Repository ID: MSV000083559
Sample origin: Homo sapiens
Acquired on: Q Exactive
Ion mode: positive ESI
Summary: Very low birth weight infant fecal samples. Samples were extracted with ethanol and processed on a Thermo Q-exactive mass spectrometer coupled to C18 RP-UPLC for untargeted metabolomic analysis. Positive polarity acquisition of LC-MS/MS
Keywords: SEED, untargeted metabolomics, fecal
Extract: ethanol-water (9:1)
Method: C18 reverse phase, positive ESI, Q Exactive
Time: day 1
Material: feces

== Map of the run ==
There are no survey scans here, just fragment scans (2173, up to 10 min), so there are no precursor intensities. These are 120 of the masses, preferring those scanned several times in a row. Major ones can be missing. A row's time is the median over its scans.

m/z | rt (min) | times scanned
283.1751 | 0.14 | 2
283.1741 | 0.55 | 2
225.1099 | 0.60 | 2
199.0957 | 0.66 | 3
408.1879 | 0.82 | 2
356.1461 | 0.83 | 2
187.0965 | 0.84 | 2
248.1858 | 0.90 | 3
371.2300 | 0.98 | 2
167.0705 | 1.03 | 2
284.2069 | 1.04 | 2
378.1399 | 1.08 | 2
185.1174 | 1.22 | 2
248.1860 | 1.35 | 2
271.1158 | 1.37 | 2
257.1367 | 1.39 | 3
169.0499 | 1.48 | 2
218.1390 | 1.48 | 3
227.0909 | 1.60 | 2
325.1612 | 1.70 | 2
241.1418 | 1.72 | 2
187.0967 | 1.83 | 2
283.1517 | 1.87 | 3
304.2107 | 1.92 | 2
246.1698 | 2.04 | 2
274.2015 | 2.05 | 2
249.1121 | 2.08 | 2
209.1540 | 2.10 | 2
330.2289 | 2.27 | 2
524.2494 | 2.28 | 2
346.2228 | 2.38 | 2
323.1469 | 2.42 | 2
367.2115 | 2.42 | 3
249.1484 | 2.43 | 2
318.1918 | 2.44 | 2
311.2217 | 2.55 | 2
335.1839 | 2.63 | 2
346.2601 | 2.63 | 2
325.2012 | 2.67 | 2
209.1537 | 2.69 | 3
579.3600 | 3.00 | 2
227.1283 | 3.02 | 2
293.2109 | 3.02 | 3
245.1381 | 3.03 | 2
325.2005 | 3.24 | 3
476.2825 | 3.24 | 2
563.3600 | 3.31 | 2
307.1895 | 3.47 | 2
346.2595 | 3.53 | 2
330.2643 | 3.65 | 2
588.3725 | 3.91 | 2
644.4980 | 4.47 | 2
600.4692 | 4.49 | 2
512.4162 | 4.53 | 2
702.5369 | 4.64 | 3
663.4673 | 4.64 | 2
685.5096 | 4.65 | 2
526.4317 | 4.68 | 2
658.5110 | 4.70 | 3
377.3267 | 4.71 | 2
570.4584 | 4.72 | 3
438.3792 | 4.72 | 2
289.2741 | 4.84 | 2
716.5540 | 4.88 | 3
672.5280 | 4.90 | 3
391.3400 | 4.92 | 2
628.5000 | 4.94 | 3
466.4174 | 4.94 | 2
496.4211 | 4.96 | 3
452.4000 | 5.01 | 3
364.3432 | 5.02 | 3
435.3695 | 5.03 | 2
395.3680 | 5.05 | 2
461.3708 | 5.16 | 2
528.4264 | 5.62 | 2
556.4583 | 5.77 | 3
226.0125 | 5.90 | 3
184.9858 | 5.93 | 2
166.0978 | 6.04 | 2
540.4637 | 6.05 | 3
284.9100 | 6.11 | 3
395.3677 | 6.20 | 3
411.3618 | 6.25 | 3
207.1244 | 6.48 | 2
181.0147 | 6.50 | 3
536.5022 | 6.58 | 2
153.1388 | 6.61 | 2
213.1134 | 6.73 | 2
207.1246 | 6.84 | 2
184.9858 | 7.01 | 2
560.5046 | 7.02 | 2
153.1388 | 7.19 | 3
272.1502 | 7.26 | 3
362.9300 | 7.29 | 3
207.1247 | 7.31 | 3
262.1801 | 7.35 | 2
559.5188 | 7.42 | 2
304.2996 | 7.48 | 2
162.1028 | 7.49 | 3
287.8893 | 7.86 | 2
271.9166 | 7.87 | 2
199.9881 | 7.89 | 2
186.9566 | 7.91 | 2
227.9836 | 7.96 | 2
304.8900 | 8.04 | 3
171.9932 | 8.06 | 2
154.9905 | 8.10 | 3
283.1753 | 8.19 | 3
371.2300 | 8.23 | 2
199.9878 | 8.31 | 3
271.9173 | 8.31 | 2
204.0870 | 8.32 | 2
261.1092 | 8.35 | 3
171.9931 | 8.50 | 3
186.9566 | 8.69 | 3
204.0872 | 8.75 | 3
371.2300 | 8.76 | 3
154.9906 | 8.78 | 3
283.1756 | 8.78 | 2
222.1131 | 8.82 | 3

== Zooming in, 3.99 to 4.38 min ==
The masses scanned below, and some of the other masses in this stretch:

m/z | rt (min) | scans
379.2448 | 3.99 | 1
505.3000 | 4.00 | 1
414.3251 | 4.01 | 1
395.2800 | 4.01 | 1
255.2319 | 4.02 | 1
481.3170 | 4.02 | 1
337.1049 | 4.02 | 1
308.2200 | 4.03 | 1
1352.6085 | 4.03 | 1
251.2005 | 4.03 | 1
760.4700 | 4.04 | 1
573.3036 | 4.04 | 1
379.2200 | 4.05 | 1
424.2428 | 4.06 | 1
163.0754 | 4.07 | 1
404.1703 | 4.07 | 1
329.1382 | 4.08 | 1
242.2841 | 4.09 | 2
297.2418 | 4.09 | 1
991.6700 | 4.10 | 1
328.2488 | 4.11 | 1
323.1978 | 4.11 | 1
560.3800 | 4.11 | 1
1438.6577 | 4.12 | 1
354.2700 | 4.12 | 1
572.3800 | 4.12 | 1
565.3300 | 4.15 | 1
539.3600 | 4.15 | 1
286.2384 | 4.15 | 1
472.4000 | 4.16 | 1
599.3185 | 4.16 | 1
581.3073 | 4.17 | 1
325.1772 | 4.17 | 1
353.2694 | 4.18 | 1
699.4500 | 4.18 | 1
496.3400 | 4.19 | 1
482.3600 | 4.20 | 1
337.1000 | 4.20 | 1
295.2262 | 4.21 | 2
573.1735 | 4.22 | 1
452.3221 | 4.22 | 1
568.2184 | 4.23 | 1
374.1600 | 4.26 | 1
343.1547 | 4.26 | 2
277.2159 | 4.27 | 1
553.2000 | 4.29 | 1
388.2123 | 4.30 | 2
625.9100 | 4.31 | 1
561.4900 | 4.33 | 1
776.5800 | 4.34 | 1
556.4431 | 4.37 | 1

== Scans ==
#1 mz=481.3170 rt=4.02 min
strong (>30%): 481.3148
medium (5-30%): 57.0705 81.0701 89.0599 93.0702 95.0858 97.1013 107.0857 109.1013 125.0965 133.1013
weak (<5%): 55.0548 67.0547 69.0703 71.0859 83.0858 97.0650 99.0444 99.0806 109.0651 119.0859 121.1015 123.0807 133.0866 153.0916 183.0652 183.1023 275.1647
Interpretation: The ion is C27H45O7+. A better scan would help confirm this.
Peak formulas, by exact mass: 55.0548 C4H7+ | 57.0705 C4H9+ | 67.0547 C5H7+ | 69.0703 C5H9+ | 71.0859 C5H11+ | 81.0701 C6H9+ | 83.0858 C6H11+ | 93.0702 C7H9+ | 95.0858 C7H11+ | 97.0650 C6H9O+ | 97.1013 C7H13+ | 99.0444 C5H7O2+ | 99.0806 C6H11O+ | 107.0857 C8H11+ | 109.0651 C7H9O+ | 109.1013 C8H13+ | 119.0859 C9H11+ | 121.1015 C9H13+ | 123.0807 C8H11O+ | 125.0965 C8H13O+ | 133.1013 C10H13+ | 153.0916 C9H13O2+ | 183.0652 C9H11O4+ | 183.1023 C10H15O3+ | 275.1647 C17H23O3+ | 481.3148 C27H45O7+ precursor

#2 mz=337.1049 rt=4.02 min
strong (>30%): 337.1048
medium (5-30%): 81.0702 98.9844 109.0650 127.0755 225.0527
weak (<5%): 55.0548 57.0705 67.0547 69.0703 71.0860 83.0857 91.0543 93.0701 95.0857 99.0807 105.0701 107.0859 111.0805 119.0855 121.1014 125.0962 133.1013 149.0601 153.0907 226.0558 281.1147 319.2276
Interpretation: Likely formula C18H18O5 ([M+Na]+, ion C18H18NaO5+). A better scan would help confirm this.
Peak formulas, by exact mass: 55.0548 C4H7+ | 57.0705 C4H9+ | 67.0547 C5H7+ | 69.0703 C5H9+ | 71.0860 C5H11+ | 81.0702 C6H9+ | 83.0857 C6H11+ | 91.0543 C7H7+ | 93.0701 C7H9+ | 95.0857 C7H11+ | 99.0807 C6H11O+ | 105.0701 C8H9+ | 107.0859 C8H11+ | 109.0650 C7H9O+ | 111.0805 C7H11O+ | 119.0855 C9H11+ | 121.1014 C9H13+ | 125.0962 C8H13O+ | 127.0755 C7H11O2+ | 133.1013 C10H13+ | 149.0601 C9H9O2+ | 153.0907 C9H13O2+ | 225.0527 C12H10NaO3+ | 281.1147 C16H18NaO3+ (loss of C2O2) | 337.1048 C18H18NaO5+ precursor

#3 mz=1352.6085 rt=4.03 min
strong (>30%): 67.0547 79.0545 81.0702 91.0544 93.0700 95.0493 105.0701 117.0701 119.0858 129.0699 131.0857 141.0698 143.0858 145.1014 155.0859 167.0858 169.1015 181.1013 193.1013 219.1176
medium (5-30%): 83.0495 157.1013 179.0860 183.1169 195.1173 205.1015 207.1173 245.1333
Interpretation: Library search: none. No confident formula. Fragments with one fitting formula: 169.1015 C13H13+, 157.1013 C12H13+, 155.0859 C12H11+, 145.1014 C11H13+, 143.0858 C11H11+, 141.0698 C11H9+, 131.0857 C10H11+, 129.0699 C10H9+, 119.0858 C9H11+, 117.0701 C9H9+, 105.0701 C8H9+, 93.0700 C7H9+, 91.0544 C7H7+, 83.0495 C5H7O+, 81.0702 C6H9+, 79.0545 C6H7+, 67.0547 C5H7+. Possible markers: 91.0544 (benzyl or tropylium).

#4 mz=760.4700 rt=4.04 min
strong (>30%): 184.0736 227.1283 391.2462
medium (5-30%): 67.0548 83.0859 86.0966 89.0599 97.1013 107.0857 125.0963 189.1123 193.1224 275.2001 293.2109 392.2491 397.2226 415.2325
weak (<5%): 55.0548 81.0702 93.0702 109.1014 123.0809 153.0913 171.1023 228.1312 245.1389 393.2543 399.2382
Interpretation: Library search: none. No confident formula. Fragments with one fitting formula: 107.0857 C8H11+, 97.1013 C7H13+, 89.0599 C4H9O2+, 86.0966 C5H12N+, 83.0859 C6H11+, 67.0548 C5H7+.

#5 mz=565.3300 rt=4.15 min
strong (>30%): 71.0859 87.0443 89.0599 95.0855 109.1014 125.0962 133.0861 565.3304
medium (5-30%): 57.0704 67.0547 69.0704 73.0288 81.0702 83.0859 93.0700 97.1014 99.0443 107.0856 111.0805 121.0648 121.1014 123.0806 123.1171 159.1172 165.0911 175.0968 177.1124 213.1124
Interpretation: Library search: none. Formula candidates: C31H50O7P+ 0.47. Fragments with one fitting formula: 159.1172 C12H15+, 123.1171 C9H15+, 121.1014 C9H13+, 109.1014 C8H13+, 107.0856 C8H11+, 99.0443 C5H7O2+, 97.1014 C7H13+, 95.0855 C7H11+, 93.0700 C7H9+, 89.0599 C4H9O2+, 87.0443 C4H7O2+, 83.0859 C6H11+, 81.0702 C6H9+, 73.0288 C3H5O2+, 71.0859 C5H11+, 69.0704 C5H9+, 67.0547 C5H7+, 57.0704 C4H9+. Possible markers: 89.0599 (polyethylene glycol unit).

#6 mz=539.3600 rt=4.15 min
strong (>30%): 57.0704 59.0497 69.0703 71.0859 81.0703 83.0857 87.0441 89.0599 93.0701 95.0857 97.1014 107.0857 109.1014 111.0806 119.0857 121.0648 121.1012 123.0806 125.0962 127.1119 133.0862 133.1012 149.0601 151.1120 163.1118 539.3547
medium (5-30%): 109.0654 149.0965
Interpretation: Tentative composition C30H51O8+. A better scan would help confirm this.
Peak formulas, by exact mass: 57.0704 C4H9+ | 59.0497 C3H7O+ | 69.0703 C5H9+ | 71.0859 C5H11+ | 81.0703 C6H9+ | 83.0857 C6H11+ | 87.0441 C4H7O2+ | 93.0701 C7H9+ | 95.0857 C7H11+ | 97.1014 C7H13+ | 107.0857 C8H11+ | 109.0654 C7H9O+ | 109.1014 C8H13+ | 111.0806 C7H11O+ | 119.0857 C9H11+ | 121.0648 C8H9O+ | 121.1012 C9H13+ | 123.0806 C8H11O+ | 125.0962 C8H13O+ | 127.1119 C8H15O+ | 133.1012 C10H13+ | 149.0601 C9H9O2+ | 149.0965 C10H13O+ | 151.1120 C10H15O+ | 163.1118 C11H15O+ | 539.3547 C30H51O8+ precursor

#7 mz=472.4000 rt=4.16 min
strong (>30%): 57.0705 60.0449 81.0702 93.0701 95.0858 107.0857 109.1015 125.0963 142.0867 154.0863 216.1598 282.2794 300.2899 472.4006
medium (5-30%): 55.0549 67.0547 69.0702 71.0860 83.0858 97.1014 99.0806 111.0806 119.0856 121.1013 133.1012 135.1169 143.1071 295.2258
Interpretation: Tentative composition C27H54NO5+.
Peak formulas, by exact mass: 55.0549 C4H7+ | 57.0705 C4H9+ | 60.0449 C2H6NO+ | 67.0547 C5H7+ | 69.0702 C5H9+ | 71.0860 C5H11+ | 81.0702 C6H9+ | 83.0858 C6H11+ | 93.0701 C7H9+ | 95.0858 C7H11+ | 97.1014 C7H13+ | 99.0806 C6H11O+ | 107.0857 C8H11+ | 109.1015 C8H13+ | 111.0806 C7H11O+ | 119.0856 C9H11+ | 121.1013 C9H13+ | 125.0963 C8H13O+ | 133.1012 C10H13+ | 135.1169 C10H15+ | 142.0867 C7H12NO2+ | 143.1071 C8H15O2+ | 154.0863 C8H12NO2+ | 216.1598 C11H22NO3+ | 282.2794 C18H36NO+ | 300.2899 C18H38NO2+ | 472.4006 C27H54NO5+ precursor

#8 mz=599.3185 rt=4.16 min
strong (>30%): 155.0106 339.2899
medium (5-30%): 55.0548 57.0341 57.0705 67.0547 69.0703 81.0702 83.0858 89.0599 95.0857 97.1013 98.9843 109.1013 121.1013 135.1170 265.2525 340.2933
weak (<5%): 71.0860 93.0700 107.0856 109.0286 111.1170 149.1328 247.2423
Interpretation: Lipid LPI 18:1 (C27H51O12P, [M+H]+); chains and positions are not fixed.
Peak formulas, by exact mass: 55.0548 C4H7+ | 57.0341 C3H5O+ | 57.0705 C4H9+ | 67.0547 C5H7+ | 69.0703 C5H9+ | 71.0860 C5H11+ | 81.0702 C6H9+ | 83.0858 C6H11+ | 89.0599 C4H9O2+ | 93.0700 C7H9+ | 95.0857 C7H11+ | 97.1013 C7H13+ | 98.9843 H4O4P+ | 107.0856 C8H11+ | 109.1013 C8H13+ | 121.1013 C9H13+ | 135.1170 C10H15+ | 155.0106 C3H8O5P+ | 265.2525 C18H33O+ | 339.2899 C21H39O3+

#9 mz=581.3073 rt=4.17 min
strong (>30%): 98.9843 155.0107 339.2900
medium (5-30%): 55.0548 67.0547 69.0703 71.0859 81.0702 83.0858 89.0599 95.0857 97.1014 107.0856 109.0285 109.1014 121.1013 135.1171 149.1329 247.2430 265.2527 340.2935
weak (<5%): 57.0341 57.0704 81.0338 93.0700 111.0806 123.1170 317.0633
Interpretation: Elutes with scan 8, and the two masses fit one molecule, C27H51O12P, as [M+H]+ there and [M+H-H2O]+ here. Tentatively the lipid LPI 18:1 (C27H51O12P, [M+H-H2O]+).
Peak formulas, by exact mass: 55.0548 C4H7+ | 57.0341 C3H5O+ | 57.0704 C4H9+ | 67.0547 C5H7+ | 69.0703 C5H9+ | 71.0859 C5H11+ | 81.0338 C5H5O+ | 81.0702 C6H9+ | 83.0858 C6H11+ | 89.0599 C4H9O2+ | 93.0700 C7H9+ | 95.0857 C7H11+ | 97.1014 C7H13+ | 98.9843 H4O4P+ | 107.0856 C8H11+ | 109.0285 C6H5O2+ | 109.1014 C8H13+ | 111.0806 C7H11O+ | 121.1013 C9H13+ | 123.1170 C9H15+ | 135.1171 C10H15+ | 149.1329 C11H17+ | 155.0107 C3H8O5P+ | 247.2430 C18H31+ | 265.2527 C18H33O+ | 317.0633 C9H18O10P+ | 339.2900 C21H39O3+

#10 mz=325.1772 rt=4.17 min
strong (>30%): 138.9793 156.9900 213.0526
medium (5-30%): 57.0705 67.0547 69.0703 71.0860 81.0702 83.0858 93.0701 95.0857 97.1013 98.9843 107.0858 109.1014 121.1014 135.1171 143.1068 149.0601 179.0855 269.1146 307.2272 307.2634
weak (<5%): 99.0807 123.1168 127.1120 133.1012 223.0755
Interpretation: Likely formula C14H29O6P ([M+H]+, ion C14H30O6P+).
Peak formulas, by exact mass: 57.0705 C4H9+ | 67.0547 C5H7+ | 69.0703 C5H9+ | 71.0860 C5H11+ | 81.0702 C6H9+ | 83.0858 C6H11+ | 93.0701 C7H9+ | 95.0857 C7H11+ | 97.1013 C7H13+ | 98.9843 H4O4P+ | 107.0858 C8H11+ | 109.1014 C8H13+ | 121.1014 C9H13+ | 135.1171 C10H15+ | 138.9793 C2H4O5P+ | 143.1068 C8H15O2+ | 149.0601 C9H9O2+ | 156.9900 C2H6O6P+ | 213.0526 C6H14O6P+ | 269.1146 C10H22O6P+ (loss of C4H8)

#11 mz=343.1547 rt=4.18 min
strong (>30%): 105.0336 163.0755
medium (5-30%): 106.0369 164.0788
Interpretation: Tentatively Di(propylene glycol) dibenzoate, CC(COCC(C)OC(=O)c1ccccc1)OC(=O)c1ccccc1 (C20H22O5, [M+H]+). Likely class: Benzene and substituted derivatives.
Peak formulas, by exact mass: 105.0336 C7H5O+ | 163.0755 C10H11O2+
Chance of each structure for C20H22O5 [M+H]+: Di(propylene glycol) dibenzoate, CC(COCC(C)OC(=O)c1ccccc1)OC(=O)c1ccccc1 0.61 | 2-(2-benzoyloxypropoxy)propyl benzoate, CC(COC(=O)c1ccccc1)OCC(C)OC(=O)c1ccccc1 0.11 | 3-(3-benzoyloxypropoxy)propyl benzoate, O=C(OCCCOCCCOC(=O)c1ccccc1)c1ccccc1 0.10 | 2-(1-benzoyloxypropan-2-yloxy)propyl benzoate, CC(COC(=O)c1ccccc1)OC(C)COC(=O)c1ccccc1 0.09 | not listed 0.09

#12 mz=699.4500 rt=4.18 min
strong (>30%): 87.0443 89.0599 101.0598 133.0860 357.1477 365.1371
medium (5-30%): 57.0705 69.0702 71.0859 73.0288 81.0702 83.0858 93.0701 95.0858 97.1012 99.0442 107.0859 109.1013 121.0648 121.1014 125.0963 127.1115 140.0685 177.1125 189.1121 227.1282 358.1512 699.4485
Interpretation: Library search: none. Formula candidates: C41H63O9+ 0.19. Fragments with one fitting formula: 121.1014 C9H13+, 109.1013 C8H13+, 107.0859 C8H11+, 97.1012 C7H13+, 95.0858 C7H11+, 93.0701 C7H9+, 89.0599 C4H9O2+, 87.0443 C4H7O2+, 83.0858 C6H11+, 81.0702 C6H9+, 73.0288 C3H5O2+, 71.0859 C5H11+, 69.0702 C5H9+, 57.0705 C4H9+. Possible markers: 89.0599 (polyethylene glycol unit).

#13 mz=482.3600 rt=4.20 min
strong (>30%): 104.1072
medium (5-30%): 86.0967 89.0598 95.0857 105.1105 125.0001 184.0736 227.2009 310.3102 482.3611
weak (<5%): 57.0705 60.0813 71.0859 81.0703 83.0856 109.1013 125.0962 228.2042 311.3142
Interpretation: Likely formula C24H52NO6P ([M+H]+, ion C24H53NO6P+). Likely class: Glycerophospholipids.
Peak formulas, by exact mass: 71.0859 C5H11+ | 86.0967 C5H12N+ | 95.0857 C7H11+ | 104.1072 C5H14NO+ | 109.1013 C8H13+ | 125.0001 C2H6O4P+ | 184.0736 C5H15NO4P+ | 227.2009 C14H27O2+ | 310.3102 C20H40NO+ | 482.3611 C24H53NO6P+ precursor

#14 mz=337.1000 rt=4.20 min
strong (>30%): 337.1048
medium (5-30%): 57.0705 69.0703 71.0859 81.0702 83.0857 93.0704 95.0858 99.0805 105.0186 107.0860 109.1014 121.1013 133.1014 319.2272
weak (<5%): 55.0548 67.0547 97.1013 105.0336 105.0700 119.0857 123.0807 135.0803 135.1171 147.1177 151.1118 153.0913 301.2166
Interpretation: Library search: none. Formula candidates: C10H17N4O9+ 0.16. Fragments with one fitting formula: 135.1171 C10H15+, 133.1014 C10H13+, 123.0807 C8H11O+, 121.1013 C9H13+, 119.0857 C9H11+, 109.1014 C8H13+, 107.0860 C8H11+, 105.0700 C8H9+, 105.0186 C3H5O4+, 97.1013 C7H13+, 95.0858 C7H11+, 93.0704 C7H9+, 83.0857 C6H11+, 81.0702 C6H9+, 71.0859 C5H11+, 69.0703 C5H9+, 67.0547 C5H7+, 57.0705 C4H9+, 55.0548 C4H7+.

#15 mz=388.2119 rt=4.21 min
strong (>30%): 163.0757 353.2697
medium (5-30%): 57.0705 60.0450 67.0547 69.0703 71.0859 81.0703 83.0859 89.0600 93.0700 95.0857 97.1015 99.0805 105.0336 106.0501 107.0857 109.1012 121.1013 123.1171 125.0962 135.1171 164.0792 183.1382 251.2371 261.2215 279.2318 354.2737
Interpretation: The ion is C22H30NO5+. A better scan would help confirm this.
Peak formulas, by exact mass: 57.0705 C4H9+ | 67.0547 C5H7+ | 69.0703 C5H9+ | 71.0859 C5H11+ | 81.0703 C6H9+ | 83.0859 C6H11+ | 93.0700 C7H9+ | 95.0857 C7H11+ | 97.1015 C7H13+ | 99.0805 C6H11O+ | 105.0336 C7H5O+ | 107.0857 C8H11+ | 109.1012 C8H13+ | 121.1013 C9H13+ | 123.1171 C9H15+ | 125.0962 C8H13O+ | 135.1171 C10H15+ | 163.0757 C10H11O2+ | 183.1382 C11H19O2+

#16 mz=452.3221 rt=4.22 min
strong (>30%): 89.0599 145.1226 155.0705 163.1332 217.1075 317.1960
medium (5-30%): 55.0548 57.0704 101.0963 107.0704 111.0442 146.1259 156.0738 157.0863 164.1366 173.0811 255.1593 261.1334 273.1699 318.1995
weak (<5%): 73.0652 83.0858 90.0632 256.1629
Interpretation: Likely Bis[2-(2-butoxyethoxy)ethyl] hexandioate, CCCCOCCOCCOC(=O)CCCCC(=O)OCCOCCOCCCC (C22H42O8, [M+NH4]+).
Peak formulas, by exact mass: 55.0548 C4H7+ | 57.0704 C4H9+ (piece *CCCC) | 83.0858 C6H11+ | 89.0599 C4H9O2+ | 101.0963 C6H13O+ (piece *CCOCCCC) | 107.0704 C4H11O3+ | 111.0442 C6H7O2+ | 145.1226 C8H17O2+ (piece *CCOCCOCCCC) | 155.0705 C8H11O3+ | 157.0863 C8H13O3+ | 163.1332 C8H19O3+ (piece *OCCOCCOCCCC) | 173.0811 C8H13O4+ | 217.1075 C10H17O5+
Chance of each structure for C22H42O8 [M+NH4]+: Bis[2-(2-butoxyethoxy)ethyl] hexandioate, CCCCOCCOCCOC(=O)CCCCC(=O)OCCOCCOCCCC 0.71 | bis[2-(2-butoxyethoxy)ethyl] 2-propylpropanedioate, CCCCOCCOCCOC(=O)C(CCC)C(=O)OCCOCCOCCCC 0.03 | not listed 0.26

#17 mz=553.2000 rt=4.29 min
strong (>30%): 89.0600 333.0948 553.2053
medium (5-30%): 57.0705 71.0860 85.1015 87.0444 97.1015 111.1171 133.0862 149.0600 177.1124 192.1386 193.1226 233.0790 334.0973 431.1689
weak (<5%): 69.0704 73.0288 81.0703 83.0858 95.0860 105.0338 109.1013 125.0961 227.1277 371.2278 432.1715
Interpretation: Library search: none. Formula candidates: C20H33N4O14+ 0.15. Fragments with one fitting formula: 111.1171 C8H15+, 109.1013 C8H13+, 97.1015 C7H13+, 95.0860 C7H11+, 89.0600 C4H9O2+, 87.0444 C4H7O2+, 85.1015 C6H13+, 83.0858 C6H11+, 81.0703 C6H9+, 73.0288 C3H5O2+, 71.0860 C5H11+, 69.0704 C5H9+, 57.0705 C4H9+. Possible markers: 89.0600 (polyethylene glycol unit).

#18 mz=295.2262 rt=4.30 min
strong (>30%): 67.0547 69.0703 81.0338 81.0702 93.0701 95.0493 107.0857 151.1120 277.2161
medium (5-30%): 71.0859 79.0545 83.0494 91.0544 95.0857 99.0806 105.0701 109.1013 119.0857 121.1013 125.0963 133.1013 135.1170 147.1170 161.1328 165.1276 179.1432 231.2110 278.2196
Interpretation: Tentatively the lipid FA 18:3;O (C18H30O3, [M+H]+).
Peak formulas, by exact mass: 67.0547 C5H7+ | 69.0703 C5H9+ | 71.0859 C5H11+ | 79.0545 C6H7+ | 81.0338 C5H5O+ | 81.0702 C6H9+ | 83.0494 C5H7O+ | 91.0544 C7H7+ | 93.0701 C7H9+ | 95.0493 C6H7O+ | 95.0857 C7H11+ | 99.0806 C6H11O+ | 105.0701 C8H9+ | 107.0857 C8H11+ | 109.1013 C8H13+ | 119.0857 C9H11+ | 121.1013 C9H13+ | 125.0963 C8H13O+ | 133.1013 C10H13+ | 135.1170 C10H15+ | 147.1170 C11H15+ | 151.1120 C10H15O+ | 161.1328 C12H17+ | 165.1276 C11H17O+ | 179.1432 C12H19O+ | 231.2110 C17H27+ (loss of CH2O2 + H2O) | 277.2161 C18H29O2+ (loss of H2O)

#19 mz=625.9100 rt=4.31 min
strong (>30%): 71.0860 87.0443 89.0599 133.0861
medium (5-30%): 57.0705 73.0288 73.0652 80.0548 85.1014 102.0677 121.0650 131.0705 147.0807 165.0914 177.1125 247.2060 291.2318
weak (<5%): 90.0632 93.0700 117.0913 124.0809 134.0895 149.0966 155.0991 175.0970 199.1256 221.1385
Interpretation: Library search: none. No confident formula. Fragments with one fitting formula: 131.0705 C6H11O3+, 89.0599 C4H9O2+, 87.0443 C4H7O2+, 85.1014 C6H13+, 73.0652 C4H9O+, 73.0288 C3H5O2+, 71.0860 C5H11+, 57.0705 C4H9+. Possible markers: 89.0599 (polyethylene glycol unit).

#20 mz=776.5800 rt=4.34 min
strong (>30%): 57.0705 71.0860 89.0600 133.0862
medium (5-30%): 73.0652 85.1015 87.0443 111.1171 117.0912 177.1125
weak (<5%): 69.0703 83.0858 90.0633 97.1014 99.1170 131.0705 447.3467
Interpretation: Likely formula C38H78O14 ([M+NH4]+, ion C38H82NO14+).
Peak formulas, by exact mass: 57.0705 C4H9+ | 69.0703 C5H9+ | 71.0860 C5H11+ | 73.0652 C4H9O+ | 85.1015 C6H13+ | 87.0443 C4H7O2+ | 89.0600 C4H9O2+ | 97.1014 C7H13+ | 99.1170 C7H15+ | 111.1171 C8H15+ | 117.0912 C6H13O2+ | 131.0705 C6H11O3+ | 133.0862 C6H13O3+ | 177.1125 C8H17O4+

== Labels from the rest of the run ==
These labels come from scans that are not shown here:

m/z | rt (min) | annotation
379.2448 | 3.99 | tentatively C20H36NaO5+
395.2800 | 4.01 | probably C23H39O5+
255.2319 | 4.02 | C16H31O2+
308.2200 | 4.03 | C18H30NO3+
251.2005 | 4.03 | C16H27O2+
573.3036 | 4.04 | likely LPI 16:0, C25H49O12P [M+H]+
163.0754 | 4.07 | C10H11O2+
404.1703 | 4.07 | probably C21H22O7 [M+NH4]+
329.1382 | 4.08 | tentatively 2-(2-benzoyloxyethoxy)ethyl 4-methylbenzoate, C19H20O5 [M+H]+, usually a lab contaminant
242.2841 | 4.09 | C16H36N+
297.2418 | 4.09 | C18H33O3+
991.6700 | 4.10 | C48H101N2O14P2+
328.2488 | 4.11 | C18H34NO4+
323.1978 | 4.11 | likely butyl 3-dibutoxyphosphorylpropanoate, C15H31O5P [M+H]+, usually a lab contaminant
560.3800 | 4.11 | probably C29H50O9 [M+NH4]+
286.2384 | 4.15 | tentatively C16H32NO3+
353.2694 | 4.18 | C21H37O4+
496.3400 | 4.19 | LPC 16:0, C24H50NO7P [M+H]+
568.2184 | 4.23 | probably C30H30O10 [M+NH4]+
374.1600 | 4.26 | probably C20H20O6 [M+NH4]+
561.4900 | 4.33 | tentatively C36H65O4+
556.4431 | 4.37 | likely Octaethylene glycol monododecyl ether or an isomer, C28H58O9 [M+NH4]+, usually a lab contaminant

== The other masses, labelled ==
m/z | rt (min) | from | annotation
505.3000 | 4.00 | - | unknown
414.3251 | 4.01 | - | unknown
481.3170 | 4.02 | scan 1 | probably C27H45O7+
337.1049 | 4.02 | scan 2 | probably C18H18O5 [M+Na]+
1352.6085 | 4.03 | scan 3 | unknown
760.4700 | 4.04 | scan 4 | unknown
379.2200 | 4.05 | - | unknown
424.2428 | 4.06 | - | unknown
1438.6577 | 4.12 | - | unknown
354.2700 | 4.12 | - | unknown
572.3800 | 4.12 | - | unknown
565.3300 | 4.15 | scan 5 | unknown
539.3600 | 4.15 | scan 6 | tentatively C30H51O8+
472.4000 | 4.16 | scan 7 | tentatively C27H54NO5+
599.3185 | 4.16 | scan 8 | LPI 18:1, C27H51O12P [M+H]+
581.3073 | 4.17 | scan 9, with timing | probably [M+H-H2O]+ of the molecule that gives 599.3185 (LPI 18:1)
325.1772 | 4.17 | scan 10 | probably C14H29O6P [M+H]+
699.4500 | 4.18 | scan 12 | unknown
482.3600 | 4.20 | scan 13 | probably C24H52NO6P [M+H]+
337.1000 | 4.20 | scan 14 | unknown
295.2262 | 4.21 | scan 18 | tentatively FA 18:3;O, C18H30O3 [M+H]+
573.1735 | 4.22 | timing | probably [M+Na]+ of the molecule that gives 568.2184 (C30H30O10)
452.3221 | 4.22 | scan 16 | likely Bis[2-(2-butoxyethoxy)ethyl] hexandioate, C22H42O8 [M+NH4]+, usually a lab contaminant
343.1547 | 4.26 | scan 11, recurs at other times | tentatively Di(propylene glycol) dibenzoate, C20H22O5 [M+H]+, usually a lab contaminant (perhaps background, or a peak's tail)
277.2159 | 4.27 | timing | probably [M+H-H2O]+ of the molecule that gives 295.2262 (tentatively FA 18:3;O)
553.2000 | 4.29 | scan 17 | unknown
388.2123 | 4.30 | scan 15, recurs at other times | probably C22H30NO5+ (perhaps background, or a peak's tail)
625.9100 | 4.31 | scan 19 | unknown
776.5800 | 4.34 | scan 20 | probably C38H78O14 [M+NH4]+

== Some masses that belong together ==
- At 4.16 min, 2 masses probably come from one molecule, LPI 18:1 (C27H51O12P): 599.3185 [M+H]+ and 581.3073 [M+H-H2O]+.
- At 4.21 min, 2 masses probably come from one molecule, tentatively FA 18:3;O (C18H30O3): 295.2262 [M+H]+ and 277.2159 [M+H-H2O]+.
- At 4.23 min, 2 masses probably come from one molecule, C30H30O10: 568.2184 [M+NH4]+ and 573.1735 [M+Na]+.